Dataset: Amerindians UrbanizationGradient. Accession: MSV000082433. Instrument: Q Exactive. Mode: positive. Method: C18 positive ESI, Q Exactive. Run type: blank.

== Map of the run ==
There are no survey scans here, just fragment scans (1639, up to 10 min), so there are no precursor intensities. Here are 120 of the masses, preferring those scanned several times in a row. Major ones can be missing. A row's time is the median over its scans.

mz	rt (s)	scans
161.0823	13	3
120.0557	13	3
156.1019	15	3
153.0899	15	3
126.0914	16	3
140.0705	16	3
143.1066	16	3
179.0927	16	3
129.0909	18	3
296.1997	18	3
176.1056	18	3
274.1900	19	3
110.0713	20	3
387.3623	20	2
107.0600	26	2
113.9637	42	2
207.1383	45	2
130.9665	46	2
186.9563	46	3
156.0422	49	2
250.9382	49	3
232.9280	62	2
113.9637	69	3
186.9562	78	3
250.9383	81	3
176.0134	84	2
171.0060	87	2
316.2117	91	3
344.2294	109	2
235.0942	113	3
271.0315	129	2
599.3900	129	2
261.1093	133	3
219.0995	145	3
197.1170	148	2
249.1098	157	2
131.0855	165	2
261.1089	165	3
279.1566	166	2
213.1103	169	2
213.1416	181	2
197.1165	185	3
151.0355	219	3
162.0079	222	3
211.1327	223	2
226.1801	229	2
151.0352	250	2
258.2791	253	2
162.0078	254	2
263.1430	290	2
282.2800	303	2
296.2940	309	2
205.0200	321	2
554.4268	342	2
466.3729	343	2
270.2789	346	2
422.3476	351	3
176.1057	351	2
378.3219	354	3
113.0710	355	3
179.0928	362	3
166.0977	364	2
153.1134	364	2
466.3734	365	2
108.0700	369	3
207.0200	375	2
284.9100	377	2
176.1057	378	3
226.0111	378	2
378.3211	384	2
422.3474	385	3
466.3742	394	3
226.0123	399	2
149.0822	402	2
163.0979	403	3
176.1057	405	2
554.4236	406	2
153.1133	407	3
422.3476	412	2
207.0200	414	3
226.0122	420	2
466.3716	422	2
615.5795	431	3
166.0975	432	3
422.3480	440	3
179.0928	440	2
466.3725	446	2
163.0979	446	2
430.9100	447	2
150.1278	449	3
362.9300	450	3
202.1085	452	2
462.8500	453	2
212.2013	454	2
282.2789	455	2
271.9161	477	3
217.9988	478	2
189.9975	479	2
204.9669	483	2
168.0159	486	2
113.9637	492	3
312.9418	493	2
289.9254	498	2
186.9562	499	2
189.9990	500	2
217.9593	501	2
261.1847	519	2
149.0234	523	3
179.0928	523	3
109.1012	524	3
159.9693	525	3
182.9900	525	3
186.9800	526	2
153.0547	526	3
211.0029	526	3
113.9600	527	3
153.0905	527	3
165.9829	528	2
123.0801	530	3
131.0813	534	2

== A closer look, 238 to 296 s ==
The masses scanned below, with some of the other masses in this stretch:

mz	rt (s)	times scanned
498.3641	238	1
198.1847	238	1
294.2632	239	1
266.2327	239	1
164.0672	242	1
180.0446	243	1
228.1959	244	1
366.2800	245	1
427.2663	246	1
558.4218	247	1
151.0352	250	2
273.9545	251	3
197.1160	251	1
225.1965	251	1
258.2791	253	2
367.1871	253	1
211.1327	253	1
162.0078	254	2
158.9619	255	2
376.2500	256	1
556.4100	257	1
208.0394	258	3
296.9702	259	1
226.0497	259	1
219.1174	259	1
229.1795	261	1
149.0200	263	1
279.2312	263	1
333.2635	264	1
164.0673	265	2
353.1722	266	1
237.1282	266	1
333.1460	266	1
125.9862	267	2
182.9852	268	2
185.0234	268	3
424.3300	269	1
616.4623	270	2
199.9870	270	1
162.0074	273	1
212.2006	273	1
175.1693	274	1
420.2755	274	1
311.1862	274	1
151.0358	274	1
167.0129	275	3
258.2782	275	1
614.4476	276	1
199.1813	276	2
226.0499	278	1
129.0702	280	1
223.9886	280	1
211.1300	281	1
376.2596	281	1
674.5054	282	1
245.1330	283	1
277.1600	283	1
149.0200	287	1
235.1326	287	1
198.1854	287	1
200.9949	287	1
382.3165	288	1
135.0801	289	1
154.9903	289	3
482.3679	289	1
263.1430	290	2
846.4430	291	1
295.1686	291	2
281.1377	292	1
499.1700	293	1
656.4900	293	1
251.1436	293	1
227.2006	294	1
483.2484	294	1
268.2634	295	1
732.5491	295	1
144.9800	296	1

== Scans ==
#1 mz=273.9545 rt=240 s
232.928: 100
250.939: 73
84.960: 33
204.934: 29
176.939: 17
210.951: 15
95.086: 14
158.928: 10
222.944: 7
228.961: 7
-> Likely inorganic or metal-containing ion.

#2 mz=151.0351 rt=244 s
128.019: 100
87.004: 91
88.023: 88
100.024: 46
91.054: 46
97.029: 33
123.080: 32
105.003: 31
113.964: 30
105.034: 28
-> Low-mass fragments fit 97.029 C5H5O2+. Formula: undetermined. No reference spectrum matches.

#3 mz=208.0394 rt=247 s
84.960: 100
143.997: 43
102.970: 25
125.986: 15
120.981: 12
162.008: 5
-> Likely calcium adduct ion: CaC7H10N3O2+.

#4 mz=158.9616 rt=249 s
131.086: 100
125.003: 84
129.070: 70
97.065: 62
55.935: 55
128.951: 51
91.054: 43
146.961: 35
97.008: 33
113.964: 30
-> Likely salt cluster ion.

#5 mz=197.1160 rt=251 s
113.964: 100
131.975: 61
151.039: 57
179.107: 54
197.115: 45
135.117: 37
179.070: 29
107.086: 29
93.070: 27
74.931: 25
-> Ion formula probably C11H17O3+.

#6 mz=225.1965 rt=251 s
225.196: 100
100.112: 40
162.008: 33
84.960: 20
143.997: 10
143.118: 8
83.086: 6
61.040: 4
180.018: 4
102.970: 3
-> C13H24N2O, seen as [M+H]+; assigned to Dicyclohexylurea, O=C(NC1CCCCC1)NC1CCCCC1.

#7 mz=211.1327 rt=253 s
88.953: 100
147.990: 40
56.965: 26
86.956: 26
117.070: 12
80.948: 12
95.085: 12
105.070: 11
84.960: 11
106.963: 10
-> C12H19O3+; most likely C12H18O3 as [M+H]+. No structure assigned. Much of the strong signal is not assigned to this ion.

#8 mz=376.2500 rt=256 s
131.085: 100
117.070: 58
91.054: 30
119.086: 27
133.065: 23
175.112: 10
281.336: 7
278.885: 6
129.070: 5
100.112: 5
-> Low-mass fragments fit 131.085 C10H11+, 129.070 C10H9+, 119.086 C9H11+, 117.070 C9H9+, 100.112 C6H14N+, 91.054 C7H7+. Commonly read as 91.054 (benzyl or tropylium), though other structures fit. Ranked ion formulas (unconfirmed): C22H34NO4+ 0.42. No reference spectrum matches.

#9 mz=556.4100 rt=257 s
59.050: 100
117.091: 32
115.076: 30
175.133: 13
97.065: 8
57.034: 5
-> Low-mass fragments fit 117.091 C6H13O2+, 115.076 C6H11O2+, 97.065 C6H9O+, 59.050 C3H7O+, 57.034 C3H5O+. Ranked ion formulas (unconfirmed): C33H54N3O4+ 0.13. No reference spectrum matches.

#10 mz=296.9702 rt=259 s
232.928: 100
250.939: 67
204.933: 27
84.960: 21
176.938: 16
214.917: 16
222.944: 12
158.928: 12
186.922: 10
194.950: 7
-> Likely inorganic or metal-containing ion.

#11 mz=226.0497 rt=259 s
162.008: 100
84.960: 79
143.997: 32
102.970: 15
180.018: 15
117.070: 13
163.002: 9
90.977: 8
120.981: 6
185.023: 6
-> Likely calcium adduct ion: CaC7H12N3O3+.

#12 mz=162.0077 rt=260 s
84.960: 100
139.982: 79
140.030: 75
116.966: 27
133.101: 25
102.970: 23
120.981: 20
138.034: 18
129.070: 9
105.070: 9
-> Likely inorganic or metal-containing ion.

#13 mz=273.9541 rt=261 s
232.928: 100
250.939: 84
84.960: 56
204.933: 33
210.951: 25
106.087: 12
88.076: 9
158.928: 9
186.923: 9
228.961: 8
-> Likely inorganic or metal-containing ion.

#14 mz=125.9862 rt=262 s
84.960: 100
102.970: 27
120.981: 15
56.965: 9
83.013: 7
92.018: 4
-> Likely calcium adduct ion: CaC3H4NO2+.

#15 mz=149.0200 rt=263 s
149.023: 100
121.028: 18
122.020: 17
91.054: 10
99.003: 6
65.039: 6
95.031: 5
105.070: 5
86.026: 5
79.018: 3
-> Low-mass fragments fit 79.018 C5H3O+, 65.039 C5H5+. Formula: undetermined. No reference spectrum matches.

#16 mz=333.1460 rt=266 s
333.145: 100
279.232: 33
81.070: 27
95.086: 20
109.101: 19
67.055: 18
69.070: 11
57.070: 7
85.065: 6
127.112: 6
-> Ion formula probably C17H26KO4+. This ion alone may not settle the call.
Peak assignments:
  57.070 C4H9+
  67.055 C5H7+
  69.070 C5H9+
  81.070 C6H9+
  85.065 C5H9O+
  95.086 C7H11+
  109.101 C8H13+
  127.112 C8H15O+
  333.145 C17H26KO4+ precursor

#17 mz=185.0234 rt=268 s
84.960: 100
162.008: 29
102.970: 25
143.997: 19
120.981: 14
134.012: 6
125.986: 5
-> Likely calcium adduct ion: CaC5H9N2O3+.

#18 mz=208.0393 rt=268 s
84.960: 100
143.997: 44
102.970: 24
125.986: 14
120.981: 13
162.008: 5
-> Likely calcium adduct ion: CaC7H10N3O2+.

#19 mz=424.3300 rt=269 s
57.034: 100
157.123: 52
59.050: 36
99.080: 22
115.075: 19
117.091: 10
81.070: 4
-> Low-mass fragments fit 157.123 C9H17O2+, 117.091 C6H13O2+, 99.080 C6H11O+, 59.050 C3H7O+, 57.034 C3H5O+. Formula: undetermined. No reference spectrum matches.

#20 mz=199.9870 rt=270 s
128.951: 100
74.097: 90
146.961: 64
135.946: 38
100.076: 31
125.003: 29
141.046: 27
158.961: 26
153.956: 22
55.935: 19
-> Likely inorganic or metal-containing ion.

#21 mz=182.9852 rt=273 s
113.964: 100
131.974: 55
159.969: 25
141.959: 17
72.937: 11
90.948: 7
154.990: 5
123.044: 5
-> Likely inorganic or metal-containing ion.

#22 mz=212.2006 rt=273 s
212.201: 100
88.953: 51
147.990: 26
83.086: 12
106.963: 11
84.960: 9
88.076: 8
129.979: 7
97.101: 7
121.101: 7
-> C13H26NO+; most likely C13H25NO as [M+H]+. No structure assigned.

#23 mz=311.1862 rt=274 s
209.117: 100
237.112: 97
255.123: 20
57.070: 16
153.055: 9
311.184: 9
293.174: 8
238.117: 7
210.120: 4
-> C17H27O5+; most likely C17H26O5 as [M+H]+. No structure assigned.
Peak assignments:
  57.070 C4H9+
  153.055 C8H9O3+
  209.117 C12H17O3+
  237.112 C13H17O4+ (C4H10O lost)
  255.123 C13H19O5+ (C4H8 lost)
  293.174 C17H25O4+ (H2O lost)
  311.184 C17H27O5+ precursor

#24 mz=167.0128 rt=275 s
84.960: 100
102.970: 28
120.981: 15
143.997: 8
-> Likely inorganic or metal-containing ion.

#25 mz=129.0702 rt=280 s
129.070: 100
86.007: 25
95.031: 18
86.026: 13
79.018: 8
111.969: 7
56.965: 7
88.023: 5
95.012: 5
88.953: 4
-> Ion formula probably C10H9+.

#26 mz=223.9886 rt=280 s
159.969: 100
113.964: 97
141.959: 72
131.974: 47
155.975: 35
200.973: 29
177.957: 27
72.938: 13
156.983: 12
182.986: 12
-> Likely inorganic or metal-containing ion.

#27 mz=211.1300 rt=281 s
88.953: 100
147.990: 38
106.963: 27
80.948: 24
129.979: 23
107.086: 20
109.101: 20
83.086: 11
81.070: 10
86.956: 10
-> Low-mass fragments fit 83.086 C6H11+. Formula: undetermined. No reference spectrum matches.

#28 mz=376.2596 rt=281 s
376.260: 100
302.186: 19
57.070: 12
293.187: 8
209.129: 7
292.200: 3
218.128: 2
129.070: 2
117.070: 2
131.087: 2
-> Likely CC(C)(C)C(=O)Nc1cc(NC(=O)C(C)(C)C)cc(NC(=O)C(C)(C)C)c1 (C21H33N3O3, [M+H]+).
Chance of each structure for C21H33N3O3 [M+H]+:
  CC(C)(C)C(=O)Nc1cc(NC(=O)C(C)(C)C)cc(NC(=O)C(C)(C)C)c1, p=0.74
  none of these, p=0.26
Peak assignments:
  57.070 C4H9+ (*C(C)(C)C)
  117.070 C9H9+
  129.070 C10H9+
  131.087 C10H11+
  209.129 C11H17N2O2+
  218.128 C12H16N3O+
  293.187 C16H25N2O3+ (C5H9N lost)
  302.186 C17H24N3O2+ (C4H10O lost)
  376.260 C21H34N3O3+ precursor

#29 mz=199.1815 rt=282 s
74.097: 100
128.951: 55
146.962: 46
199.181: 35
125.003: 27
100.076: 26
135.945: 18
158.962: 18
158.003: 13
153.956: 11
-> Ion formula probably C11H23N2O+. This spectrum alone may not be enough to confirm it. Much of the strong signal is not assigned to this ion.

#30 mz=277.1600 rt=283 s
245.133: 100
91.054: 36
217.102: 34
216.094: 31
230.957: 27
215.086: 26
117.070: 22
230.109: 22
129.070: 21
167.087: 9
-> Ranked ion formulas (unconfirmed): C20H21O+ 0.62. Under C20H21O+: assigned ions: 245.133 C19H17+, 217.102 C17H13+, 215.086 C17H11+, 167.087 C13H11+, 129.070 C10H9+, 117.070 C9H9+, 91.054 C7H7+. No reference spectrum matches.

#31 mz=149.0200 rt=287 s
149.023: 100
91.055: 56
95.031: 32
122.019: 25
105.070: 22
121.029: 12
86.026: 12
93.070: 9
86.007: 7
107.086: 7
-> Formula: undetermined. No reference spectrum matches.

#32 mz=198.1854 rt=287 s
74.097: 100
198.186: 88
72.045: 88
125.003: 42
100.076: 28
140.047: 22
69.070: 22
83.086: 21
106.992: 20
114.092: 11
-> C12H24NO+; most likely C12H23NO as [M+H]+. No structure assigned.
Peak assignments:
  69.070 C5H9+
  72.045 C3H6NO+
  74.097 C4H12N+
  83.086 C6H11+
  100.076 C5H10NO+ (C7H14 lost)
  114.092 C6H12NO+ (C6H12 lost)
  198.186 C12H24NO+ precursor

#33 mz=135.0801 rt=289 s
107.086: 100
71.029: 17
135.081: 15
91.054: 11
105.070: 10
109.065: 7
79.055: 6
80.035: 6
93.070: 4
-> C9H11O+; most likely C9H10O as [M+H]+. No structure assigned. Likely class: Benzene and substituted derivatives.
Chance of each structure for C9H10O [M+H]+:
  3,4-Dimethylbenzaldehyde, Cc1ccc(C=O)cc1C, p=0.15
  2,4-Dimethylbenzaldehyde, Cc1ccc(C=O)c(C)c1, p=0.07
  3,5-Dimethylbenzaldehyde, Cc1cc(C)cc(C=O)c1, p=0.04
  none of these, p=0.74
Peak assignments:
  79.055 C6H7+ (C3H4O lost)
  91.054 C7H7+ (C2H4O lost)
  93.070 C7H9+ (C2H2O lost)
  105.070 C8H9+ (CH2O lost)
  107.086 C8H11+ (CO lost)
  109.065 C7H9O+ (C2H2 lost)
  135.081 C9H11O+ precursor

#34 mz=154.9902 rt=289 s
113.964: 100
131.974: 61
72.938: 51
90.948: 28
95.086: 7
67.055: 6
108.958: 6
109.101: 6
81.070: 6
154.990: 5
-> Likely inorganic or metal-containing ion.

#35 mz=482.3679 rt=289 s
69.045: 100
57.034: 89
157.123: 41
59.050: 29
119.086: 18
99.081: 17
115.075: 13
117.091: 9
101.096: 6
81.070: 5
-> Ion formula probably C24H52NO8+.
Chance of each structure for C24H48O8 [M+NH4]+:
  C=CCOCC(C)OCC(C)OCC(C)OCC(C)OCC(C)OCC(C)OCC(C)O (in silico), p=0.15
  none of these, p=0.85
Peak assignments:
  57.034 C3H5O+
  59.050 C3H7O+
  81.070 C6H9+
  99.081 C6H11O+
  101.096 C6H13O+
  115.075 C6H11O2+
  117.091 C6H13O2+
  119.086 C9H11+
  157.123 C9H17O2+

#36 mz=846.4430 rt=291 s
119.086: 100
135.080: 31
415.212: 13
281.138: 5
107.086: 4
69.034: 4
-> Low-mass fragments fit 135.080 C9H11O+, 119.086 C9H11+. Formula: undetermined. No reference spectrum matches.

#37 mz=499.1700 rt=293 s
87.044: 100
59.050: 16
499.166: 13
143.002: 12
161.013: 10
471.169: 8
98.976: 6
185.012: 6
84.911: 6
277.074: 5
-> Low-mass fragments fit 87.044 C4H7O2+, 59.050 C3H7O+. Formula: undetermined. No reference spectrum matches.

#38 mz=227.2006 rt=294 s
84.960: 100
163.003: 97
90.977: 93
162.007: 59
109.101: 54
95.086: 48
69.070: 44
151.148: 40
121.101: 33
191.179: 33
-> C14H27O2+; most likely C14H26O2 as [M+H]+. No structure assigned. Much of the strong signal is not assigned to this ion.

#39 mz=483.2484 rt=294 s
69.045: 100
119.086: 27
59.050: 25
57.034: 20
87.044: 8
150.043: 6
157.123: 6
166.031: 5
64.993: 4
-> Ion formula probably C23H41NaO7P+. This ion alone may not settle the call.

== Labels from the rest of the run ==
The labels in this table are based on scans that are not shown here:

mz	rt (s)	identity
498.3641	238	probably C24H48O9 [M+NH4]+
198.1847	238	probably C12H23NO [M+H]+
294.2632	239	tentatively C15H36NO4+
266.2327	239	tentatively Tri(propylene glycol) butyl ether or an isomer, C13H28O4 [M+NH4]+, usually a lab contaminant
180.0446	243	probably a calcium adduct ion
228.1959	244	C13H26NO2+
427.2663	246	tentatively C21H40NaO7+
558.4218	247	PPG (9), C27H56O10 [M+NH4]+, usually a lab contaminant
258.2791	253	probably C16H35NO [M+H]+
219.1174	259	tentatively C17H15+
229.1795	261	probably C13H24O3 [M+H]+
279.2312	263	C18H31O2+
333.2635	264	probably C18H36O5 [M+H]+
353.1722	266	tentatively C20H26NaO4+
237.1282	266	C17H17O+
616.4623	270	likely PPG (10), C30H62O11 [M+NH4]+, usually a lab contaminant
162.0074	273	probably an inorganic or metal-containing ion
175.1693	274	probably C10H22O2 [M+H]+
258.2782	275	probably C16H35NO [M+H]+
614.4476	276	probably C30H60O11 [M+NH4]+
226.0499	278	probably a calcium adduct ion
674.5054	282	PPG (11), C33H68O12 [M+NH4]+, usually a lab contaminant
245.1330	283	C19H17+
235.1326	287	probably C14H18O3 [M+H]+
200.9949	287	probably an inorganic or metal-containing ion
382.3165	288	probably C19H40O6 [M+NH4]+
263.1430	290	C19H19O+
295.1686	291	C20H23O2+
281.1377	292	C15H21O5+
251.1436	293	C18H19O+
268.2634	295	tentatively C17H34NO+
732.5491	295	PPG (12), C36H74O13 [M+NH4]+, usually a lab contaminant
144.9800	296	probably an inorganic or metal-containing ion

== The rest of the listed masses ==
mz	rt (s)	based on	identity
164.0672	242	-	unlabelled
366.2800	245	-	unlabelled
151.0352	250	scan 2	unlabelled
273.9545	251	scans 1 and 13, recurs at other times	probably an inorganic or metal-containing ion (perhaps background, or a peak's tail)
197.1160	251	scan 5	tentatively C11H17O3+
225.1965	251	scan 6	likely Dicyclohexylurea, C13H24N2O [M+H]+, usually a lab contaminant
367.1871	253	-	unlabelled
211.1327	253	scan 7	probably C12H18O3 [M+H]+ (the spectrum may be mixed)
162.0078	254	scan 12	probably an inorganic or metal-containing ion
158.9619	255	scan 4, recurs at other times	probably a salt cluster ion (perhaps background, or a peak's tail)
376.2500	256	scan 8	unlabelled
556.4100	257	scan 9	unlabelled
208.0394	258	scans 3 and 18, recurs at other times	probably a calcium adduct ion (perhaps background, or a peak's tail)
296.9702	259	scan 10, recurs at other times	probably an inorganic or metal-containing ion (perhaps background, or a peak's tail)
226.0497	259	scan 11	probably a calcium adduct ion
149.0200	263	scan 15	unlabelled
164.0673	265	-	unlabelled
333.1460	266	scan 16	tentatively C17H26KO4+
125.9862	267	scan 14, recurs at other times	probably a calcium adduct ion (perhaps background, or a peak's tail)
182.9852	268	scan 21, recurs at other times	probably an inorganic or metal-containing ion (perhaps background, or a peak's tail)
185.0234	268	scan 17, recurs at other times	probably a calcium adduct ion (perhaps background, or a peak's tail)
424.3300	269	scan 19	unlabelled
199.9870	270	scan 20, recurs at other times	probably an inorganic or metal-containing ion (perhaps background, or a peak's tail)
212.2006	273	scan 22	probably C13H25NO [M+H]+
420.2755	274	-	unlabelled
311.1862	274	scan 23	probably C17H26O5 [M+H]+
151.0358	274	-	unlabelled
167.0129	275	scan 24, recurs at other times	probably an inorganic or metal-containing ion (perhaps background, or a peak's tail)
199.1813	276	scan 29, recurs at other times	tentatively C11H23N2O+ (the spectrum may be mixed) (perhaps background, or a peak's tail)
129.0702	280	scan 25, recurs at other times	tentatively C10H9+ (perhaps background, or a peak's tail)
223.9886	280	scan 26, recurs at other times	probably an inorganic or metal-containing ion (perhaps background, or a peak's tail)
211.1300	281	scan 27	unlabelled
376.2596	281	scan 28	likely CC(C)(C)C(=O)Nc1cc(NC(=O)C(C)(C)C)cc(NC(=O)C(C)(C)C)c1, C21H33N3O3 [M+H]+, usually a lab contaminant
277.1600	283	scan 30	unlabelled
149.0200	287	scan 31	unlabelled
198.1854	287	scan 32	probably C12H23NO [M+H]+
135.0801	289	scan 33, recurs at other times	probably C9H10O [M+H]+ (perhaps background, or a peak's tail)
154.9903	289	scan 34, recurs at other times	probably an inorganic or metal-containing ion (perhaps background, or a peak's tail)
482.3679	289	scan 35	tentatively C24H52NO8+
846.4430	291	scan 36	unlabelled
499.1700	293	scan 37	unlabelled
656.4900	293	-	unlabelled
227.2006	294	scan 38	probably C14H26O2 [M+H]+ (the spectrum may be mixed)
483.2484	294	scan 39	tentatively C23H41NaO7P+